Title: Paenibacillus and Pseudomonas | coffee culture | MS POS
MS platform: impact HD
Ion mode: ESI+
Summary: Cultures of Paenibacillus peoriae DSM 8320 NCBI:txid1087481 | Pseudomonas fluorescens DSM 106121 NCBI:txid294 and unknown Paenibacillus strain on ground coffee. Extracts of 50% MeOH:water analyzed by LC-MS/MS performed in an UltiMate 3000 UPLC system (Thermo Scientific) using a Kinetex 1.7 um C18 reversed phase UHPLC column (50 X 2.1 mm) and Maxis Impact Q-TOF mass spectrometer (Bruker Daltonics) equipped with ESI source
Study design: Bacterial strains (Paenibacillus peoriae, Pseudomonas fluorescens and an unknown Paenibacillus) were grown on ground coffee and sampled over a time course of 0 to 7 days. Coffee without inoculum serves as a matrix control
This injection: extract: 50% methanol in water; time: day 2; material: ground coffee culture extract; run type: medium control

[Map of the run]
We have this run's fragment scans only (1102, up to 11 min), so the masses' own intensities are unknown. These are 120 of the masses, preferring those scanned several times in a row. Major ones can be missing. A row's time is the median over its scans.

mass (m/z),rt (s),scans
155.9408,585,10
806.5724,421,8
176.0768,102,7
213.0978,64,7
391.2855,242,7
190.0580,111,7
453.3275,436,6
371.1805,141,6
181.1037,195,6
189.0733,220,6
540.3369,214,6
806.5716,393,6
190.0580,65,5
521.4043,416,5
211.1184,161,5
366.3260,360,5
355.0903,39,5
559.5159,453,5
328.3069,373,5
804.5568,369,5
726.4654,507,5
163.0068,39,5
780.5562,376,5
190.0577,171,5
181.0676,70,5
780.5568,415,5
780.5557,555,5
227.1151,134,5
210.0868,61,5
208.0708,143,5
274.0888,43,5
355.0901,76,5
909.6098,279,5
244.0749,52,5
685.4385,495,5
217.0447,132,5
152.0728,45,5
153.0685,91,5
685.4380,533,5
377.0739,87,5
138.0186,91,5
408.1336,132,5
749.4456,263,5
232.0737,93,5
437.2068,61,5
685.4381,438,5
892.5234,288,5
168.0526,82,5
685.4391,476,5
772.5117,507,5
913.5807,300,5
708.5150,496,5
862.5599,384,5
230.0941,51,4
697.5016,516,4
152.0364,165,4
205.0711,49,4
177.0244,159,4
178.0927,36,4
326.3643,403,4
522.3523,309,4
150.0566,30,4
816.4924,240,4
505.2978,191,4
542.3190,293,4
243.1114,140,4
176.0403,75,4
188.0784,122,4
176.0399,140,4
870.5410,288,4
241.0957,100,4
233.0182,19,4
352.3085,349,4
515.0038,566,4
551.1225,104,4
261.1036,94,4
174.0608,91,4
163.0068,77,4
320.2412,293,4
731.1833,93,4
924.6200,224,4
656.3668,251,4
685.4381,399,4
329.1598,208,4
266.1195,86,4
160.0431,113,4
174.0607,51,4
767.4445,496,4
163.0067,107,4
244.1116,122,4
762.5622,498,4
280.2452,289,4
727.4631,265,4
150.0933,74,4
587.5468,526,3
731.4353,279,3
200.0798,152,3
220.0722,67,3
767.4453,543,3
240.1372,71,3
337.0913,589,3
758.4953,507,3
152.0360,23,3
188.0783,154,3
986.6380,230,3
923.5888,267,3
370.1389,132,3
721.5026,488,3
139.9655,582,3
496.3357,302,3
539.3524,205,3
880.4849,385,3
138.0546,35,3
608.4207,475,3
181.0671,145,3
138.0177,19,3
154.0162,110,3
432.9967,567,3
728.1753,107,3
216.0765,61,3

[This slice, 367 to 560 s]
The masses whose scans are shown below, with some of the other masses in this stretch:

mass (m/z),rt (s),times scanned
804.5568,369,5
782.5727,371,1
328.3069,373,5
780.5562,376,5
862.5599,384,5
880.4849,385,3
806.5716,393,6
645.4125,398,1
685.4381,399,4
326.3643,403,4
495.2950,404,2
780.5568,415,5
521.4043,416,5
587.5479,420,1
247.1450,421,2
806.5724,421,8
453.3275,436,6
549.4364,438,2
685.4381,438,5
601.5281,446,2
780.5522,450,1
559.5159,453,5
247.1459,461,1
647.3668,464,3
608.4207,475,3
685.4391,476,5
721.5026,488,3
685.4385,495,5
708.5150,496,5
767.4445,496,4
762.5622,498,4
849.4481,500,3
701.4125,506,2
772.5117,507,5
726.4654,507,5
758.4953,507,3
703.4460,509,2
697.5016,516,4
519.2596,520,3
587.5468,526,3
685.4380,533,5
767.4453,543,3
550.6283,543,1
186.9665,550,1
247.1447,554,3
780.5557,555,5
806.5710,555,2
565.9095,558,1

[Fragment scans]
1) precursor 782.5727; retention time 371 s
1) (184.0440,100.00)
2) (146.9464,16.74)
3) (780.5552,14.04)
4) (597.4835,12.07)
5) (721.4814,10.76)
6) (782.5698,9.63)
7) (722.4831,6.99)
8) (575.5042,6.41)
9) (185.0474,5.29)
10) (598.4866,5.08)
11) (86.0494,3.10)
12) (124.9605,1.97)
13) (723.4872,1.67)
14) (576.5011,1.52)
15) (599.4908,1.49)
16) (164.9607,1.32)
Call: Best ion formula, uncertain: C44H81NO8P+. This ion alone may not settle the call. (p = 0.80).
Fragment ions:
782.5698: C44H81NO8P+ (precursor)
575.5042: C37H67O4+

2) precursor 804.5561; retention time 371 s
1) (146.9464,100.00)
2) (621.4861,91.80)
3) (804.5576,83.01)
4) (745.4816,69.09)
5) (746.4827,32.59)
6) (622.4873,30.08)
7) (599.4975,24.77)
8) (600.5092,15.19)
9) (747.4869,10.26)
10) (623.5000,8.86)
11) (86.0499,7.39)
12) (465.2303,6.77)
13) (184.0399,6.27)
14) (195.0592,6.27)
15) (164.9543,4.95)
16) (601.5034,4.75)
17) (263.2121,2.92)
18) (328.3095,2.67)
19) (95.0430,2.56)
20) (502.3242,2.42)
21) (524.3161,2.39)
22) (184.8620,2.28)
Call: Best ion formula, uncertain: C44H80NNaO8P+. (p = 0.82). Class: Glycerophospholipids.
Fragment ions:
804.5576: C44H80NNaO8P+ (precursor)
745.4816: C41H71NaO8P+ (loss of C3H9N)
184.0399: C11H6NO2+
146.9464: CHNaO5P+

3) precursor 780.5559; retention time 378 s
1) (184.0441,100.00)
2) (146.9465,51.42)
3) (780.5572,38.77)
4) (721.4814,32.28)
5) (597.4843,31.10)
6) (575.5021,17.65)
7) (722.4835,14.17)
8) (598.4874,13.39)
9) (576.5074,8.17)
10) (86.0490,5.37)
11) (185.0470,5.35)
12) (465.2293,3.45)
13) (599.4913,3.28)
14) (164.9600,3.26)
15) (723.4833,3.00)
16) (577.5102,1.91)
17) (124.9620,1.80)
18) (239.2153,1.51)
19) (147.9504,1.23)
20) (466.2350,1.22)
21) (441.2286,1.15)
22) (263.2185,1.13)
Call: Tentatively the lipid PC 34:2 (C42H80NO8P, [M+Na]+). (p = 0.50).
Fragment ions:
780.5572: C42H80NNaO8P+ (precursor)
721.4814: C39H71NaO8P+ (loss of C3H9N)
146.9465: CHNaO5P+

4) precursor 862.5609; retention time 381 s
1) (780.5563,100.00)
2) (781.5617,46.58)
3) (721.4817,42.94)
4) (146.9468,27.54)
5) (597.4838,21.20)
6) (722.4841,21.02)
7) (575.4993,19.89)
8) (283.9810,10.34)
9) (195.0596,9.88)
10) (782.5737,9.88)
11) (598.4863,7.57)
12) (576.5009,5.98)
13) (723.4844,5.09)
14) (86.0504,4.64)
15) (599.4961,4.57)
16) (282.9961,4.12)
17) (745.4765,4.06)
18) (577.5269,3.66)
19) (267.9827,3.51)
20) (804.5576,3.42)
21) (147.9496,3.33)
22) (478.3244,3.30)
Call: Best ion formula, uncertain: C48H81NO10P+. The call may need more than this one scan. (p = 0.66).
Fragment ions:
780.5563: C44H79NO8P+ (loss of C4H2O2)
721.4817: C41H70O8P+
575.4993: C37H67O4+
146.9468: C3O5P+

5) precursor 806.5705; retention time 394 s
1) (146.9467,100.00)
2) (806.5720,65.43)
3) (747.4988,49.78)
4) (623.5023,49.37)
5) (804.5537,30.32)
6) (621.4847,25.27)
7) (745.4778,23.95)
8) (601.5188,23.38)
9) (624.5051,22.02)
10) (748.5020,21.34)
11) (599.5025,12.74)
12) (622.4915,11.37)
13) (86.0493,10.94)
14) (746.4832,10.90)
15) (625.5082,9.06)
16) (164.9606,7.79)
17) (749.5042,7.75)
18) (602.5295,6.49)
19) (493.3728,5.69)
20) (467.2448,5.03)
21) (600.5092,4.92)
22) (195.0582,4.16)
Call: Best ion formula, uncertain: C46H81NO8P+. (p = 0.72).
Fragment ions:
806.5720: C46H81NO8P+ (precursor)
747.4988: C43H72O8P+ (loss of C3H9N)
601.5188: C39H69O4+
600.5092: C35H71NO4P+
599.5025: C39H67O4+
146.9467: C3O5P+

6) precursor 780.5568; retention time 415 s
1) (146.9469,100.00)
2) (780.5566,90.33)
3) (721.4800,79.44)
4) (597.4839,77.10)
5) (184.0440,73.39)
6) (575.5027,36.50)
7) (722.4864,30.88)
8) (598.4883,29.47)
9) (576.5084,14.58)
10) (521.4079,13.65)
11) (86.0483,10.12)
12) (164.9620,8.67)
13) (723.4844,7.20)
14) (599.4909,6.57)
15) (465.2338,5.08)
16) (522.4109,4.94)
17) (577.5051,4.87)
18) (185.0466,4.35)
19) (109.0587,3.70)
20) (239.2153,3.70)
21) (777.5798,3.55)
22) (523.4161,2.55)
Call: Best ion formula, uncertain: C42H80NNaO8P+. (p = 0.59).
Fragment ions:
780.5566: C42H80NNaO8P+ (precursor)
721.4800: C39H71NaO8P+ (loss of C3H9N)
146.9469: C3O5P+

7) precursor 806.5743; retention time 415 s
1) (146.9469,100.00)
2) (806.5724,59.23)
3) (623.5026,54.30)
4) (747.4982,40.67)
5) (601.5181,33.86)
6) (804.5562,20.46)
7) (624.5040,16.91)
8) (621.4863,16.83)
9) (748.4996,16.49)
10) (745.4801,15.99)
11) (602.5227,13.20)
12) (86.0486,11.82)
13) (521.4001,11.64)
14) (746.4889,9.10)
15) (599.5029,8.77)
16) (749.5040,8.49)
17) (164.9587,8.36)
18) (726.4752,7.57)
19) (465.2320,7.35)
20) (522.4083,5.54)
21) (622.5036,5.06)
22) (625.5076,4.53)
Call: Best ion formula, uncertain: C46H81NO8P+. (p = 0.72).
Fragment ions:
806.5724: C46H81NO8P+ (precursor)
747.4982: C43H72O8P+ (loss of C3H9N)
601.5181: C39H69O4+
599.5029: C39H67O4+
522.4083: C31H57NO3P+
164.9587: C3H2O6P+
146.9469: C3O5P+

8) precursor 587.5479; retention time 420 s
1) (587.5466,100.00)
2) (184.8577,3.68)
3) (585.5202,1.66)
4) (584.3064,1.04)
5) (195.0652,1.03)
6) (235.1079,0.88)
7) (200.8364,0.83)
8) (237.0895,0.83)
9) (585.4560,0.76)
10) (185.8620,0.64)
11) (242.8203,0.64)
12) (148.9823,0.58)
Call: Reads as inorganic or metal-containing ion. This scan alone may not settle the call. (p = 0.78)

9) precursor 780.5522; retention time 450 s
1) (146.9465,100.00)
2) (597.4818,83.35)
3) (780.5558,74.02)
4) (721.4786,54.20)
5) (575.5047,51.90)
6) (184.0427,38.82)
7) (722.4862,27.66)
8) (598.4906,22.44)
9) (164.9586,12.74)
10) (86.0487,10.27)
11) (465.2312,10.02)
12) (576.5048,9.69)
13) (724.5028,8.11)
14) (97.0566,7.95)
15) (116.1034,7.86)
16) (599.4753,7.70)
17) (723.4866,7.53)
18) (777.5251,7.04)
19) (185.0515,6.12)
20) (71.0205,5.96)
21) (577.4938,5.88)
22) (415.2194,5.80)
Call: Best ion formula, uncertain: C42H80NNaO8P+. (p = 0.59). Class: Glycerophospholipids.
Fragment ions:
780.5558: C42H80NNaO8P+ (precursor)
722.4862: C39H72NaO8P+•
721.4786: C39H71NaO8P+ (loss of C3H9N)
598.4906: C33H70NNaO4P+
164.9586: C3H2O6P+
146.9465: CHNaO5P+

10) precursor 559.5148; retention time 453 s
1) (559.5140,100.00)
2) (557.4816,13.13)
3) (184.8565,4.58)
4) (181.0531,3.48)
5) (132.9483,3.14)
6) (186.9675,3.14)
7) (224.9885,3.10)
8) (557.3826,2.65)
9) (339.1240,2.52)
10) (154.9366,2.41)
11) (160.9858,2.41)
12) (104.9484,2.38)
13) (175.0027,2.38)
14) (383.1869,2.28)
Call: Reads as inorganic or metal-containing ion. This scan alone may not settle the call. (p = 0.67)

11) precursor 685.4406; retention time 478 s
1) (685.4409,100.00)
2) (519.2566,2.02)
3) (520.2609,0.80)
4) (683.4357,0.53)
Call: Best ion formula, uncertain: C42H63NaO4P+. This ion alone may not settle the call.

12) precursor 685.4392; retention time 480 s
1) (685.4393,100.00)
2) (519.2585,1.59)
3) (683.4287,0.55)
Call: Best ion formula, uncertain: C42H63NaO4P+. This ion alone may not settle the call.

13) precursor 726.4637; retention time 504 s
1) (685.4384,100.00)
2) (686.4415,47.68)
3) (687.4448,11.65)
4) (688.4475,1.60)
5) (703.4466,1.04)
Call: Candidate ion formulas, none certain: C35H68NO14+, score 0.10. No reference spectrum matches.

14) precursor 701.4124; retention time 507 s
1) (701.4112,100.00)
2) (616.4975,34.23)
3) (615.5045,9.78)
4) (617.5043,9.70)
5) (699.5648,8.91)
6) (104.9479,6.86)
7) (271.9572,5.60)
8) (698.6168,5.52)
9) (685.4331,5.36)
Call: Best ion formula, uncertain: C42H63KO4P+. This ion alone may not settle the call.

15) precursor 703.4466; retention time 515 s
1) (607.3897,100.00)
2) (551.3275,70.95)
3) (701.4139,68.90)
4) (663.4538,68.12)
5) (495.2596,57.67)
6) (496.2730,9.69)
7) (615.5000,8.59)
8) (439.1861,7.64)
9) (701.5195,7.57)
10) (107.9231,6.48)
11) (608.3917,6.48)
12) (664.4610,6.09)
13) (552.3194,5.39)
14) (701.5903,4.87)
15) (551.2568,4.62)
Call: Best ion formula, uncertain: C42H65NaO5P+. (p = 0.87)

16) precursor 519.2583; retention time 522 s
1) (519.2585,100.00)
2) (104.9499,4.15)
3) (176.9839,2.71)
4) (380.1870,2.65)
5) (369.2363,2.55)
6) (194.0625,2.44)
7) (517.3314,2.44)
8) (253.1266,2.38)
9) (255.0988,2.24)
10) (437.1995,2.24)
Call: Best ion formula, uncertain: C26H40NaO9+. This scan alone may not settle the call.

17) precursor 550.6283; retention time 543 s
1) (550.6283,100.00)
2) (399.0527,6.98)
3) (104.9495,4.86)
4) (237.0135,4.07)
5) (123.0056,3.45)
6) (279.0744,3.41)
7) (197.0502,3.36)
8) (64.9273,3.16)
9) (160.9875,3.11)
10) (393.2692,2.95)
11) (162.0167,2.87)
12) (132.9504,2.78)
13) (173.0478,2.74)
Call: Reads as inorganic or metal-containing ion. This scan alone may not settle the call. (p = 0.58)

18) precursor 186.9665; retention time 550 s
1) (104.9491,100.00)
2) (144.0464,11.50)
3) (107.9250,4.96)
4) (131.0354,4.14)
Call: Reads as inorganic or metal-containing ion. (p = 0.80)

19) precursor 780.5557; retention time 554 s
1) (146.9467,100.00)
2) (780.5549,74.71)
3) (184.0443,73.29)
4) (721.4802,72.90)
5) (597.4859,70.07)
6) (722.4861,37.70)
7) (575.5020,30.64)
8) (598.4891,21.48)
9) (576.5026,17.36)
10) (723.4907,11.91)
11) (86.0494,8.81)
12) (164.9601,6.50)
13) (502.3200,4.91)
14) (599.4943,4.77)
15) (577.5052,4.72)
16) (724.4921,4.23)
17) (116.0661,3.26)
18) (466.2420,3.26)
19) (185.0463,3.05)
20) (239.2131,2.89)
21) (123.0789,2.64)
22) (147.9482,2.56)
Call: Best ion formula, uncertain: C42H80NNaO8P+. (p = 0.59).
Fragment ions:
780.5549: C42H80NNaO8P+ (precursor)
722.4861: C39H72NaO8P+•
721.4802: C39H71NaO8P+ (loss of C3H9N)
146.9467: C3O5P+

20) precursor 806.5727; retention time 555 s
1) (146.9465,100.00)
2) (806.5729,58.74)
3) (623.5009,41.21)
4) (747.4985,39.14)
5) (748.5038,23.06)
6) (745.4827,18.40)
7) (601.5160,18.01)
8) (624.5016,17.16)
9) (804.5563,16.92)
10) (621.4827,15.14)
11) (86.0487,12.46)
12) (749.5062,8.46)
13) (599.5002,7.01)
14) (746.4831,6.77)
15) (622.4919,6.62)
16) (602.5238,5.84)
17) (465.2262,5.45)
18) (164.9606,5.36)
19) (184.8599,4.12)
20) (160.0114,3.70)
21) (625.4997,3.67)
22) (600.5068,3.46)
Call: Best ion formula, uncertain: C46H81NO8P+. (p = 0.72).
Fragment ions:
806.5729: C46H81NO8P+ (precursor)
748.5038: C43H73O8P+•
747.4985: C43H72O8P+ (loss of C3H9N)
621.4827: C34H70O7P+
602.5238: C35H73NO4P+
601.5160: C39H69O4+
599.5002: C39H67O4+

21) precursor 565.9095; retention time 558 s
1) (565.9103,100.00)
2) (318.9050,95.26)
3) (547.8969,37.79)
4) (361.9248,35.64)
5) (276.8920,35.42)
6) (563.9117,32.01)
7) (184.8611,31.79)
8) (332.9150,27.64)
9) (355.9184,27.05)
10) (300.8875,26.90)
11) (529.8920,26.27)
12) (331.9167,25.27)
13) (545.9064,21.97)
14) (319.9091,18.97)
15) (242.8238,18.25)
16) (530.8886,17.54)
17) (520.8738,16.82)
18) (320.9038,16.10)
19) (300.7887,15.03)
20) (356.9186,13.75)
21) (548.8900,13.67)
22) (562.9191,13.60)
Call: Reads as inorganic or metal-containing ion. (p = 0.80)

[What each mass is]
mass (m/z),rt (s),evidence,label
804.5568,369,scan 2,tentatively C44H80NNaO8P+
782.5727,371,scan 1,tentatively C44H81NO8P+
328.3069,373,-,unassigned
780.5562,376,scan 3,"tentatively PC 34:2, C42H80NO8P [M+Na]+"
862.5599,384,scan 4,tentatively C48H81NO10P+
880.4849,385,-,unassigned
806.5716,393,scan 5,tentatively C46H81NO8P+
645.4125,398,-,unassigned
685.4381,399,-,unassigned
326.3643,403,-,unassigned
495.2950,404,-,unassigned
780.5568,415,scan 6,tentatively C42H80NNaO8P+
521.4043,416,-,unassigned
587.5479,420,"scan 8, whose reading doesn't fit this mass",unassigned
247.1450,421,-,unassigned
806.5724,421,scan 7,tentatively C46H81NO8P+
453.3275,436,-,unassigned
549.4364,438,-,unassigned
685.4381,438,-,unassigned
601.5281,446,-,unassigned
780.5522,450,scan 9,tentatively C42H80NNaO8P+
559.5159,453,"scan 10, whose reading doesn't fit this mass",unassigned
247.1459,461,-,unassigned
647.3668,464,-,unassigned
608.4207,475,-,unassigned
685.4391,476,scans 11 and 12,tentatively C42H63NaO4P+
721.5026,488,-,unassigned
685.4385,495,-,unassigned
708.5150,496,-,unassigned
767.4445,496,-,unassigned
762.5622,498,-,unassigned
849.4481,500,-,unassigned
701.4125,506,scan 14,tentatively C42H63KO4P+
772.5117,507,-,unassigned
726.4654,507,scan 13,unassigned
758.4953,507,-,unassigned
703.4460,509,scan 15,tentatively C42H65NaO5P+
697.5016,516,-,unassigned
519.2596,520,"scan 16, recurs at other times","tentatively C26H40NaO9+ (perhaps background, or a peak's tail)"
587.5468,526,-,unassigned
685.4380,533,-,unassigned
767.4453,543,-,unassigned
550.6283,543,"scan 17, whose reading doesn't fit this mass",unassigned
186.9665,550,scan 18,probably an inorganic or metal-containing ion
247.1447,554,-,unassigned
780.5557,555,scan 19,tentatively C42H80NNaO8P+
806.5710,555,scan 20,tentatively C46H81NO8P+
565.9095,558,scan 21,probably an inorganic or metal-containing ion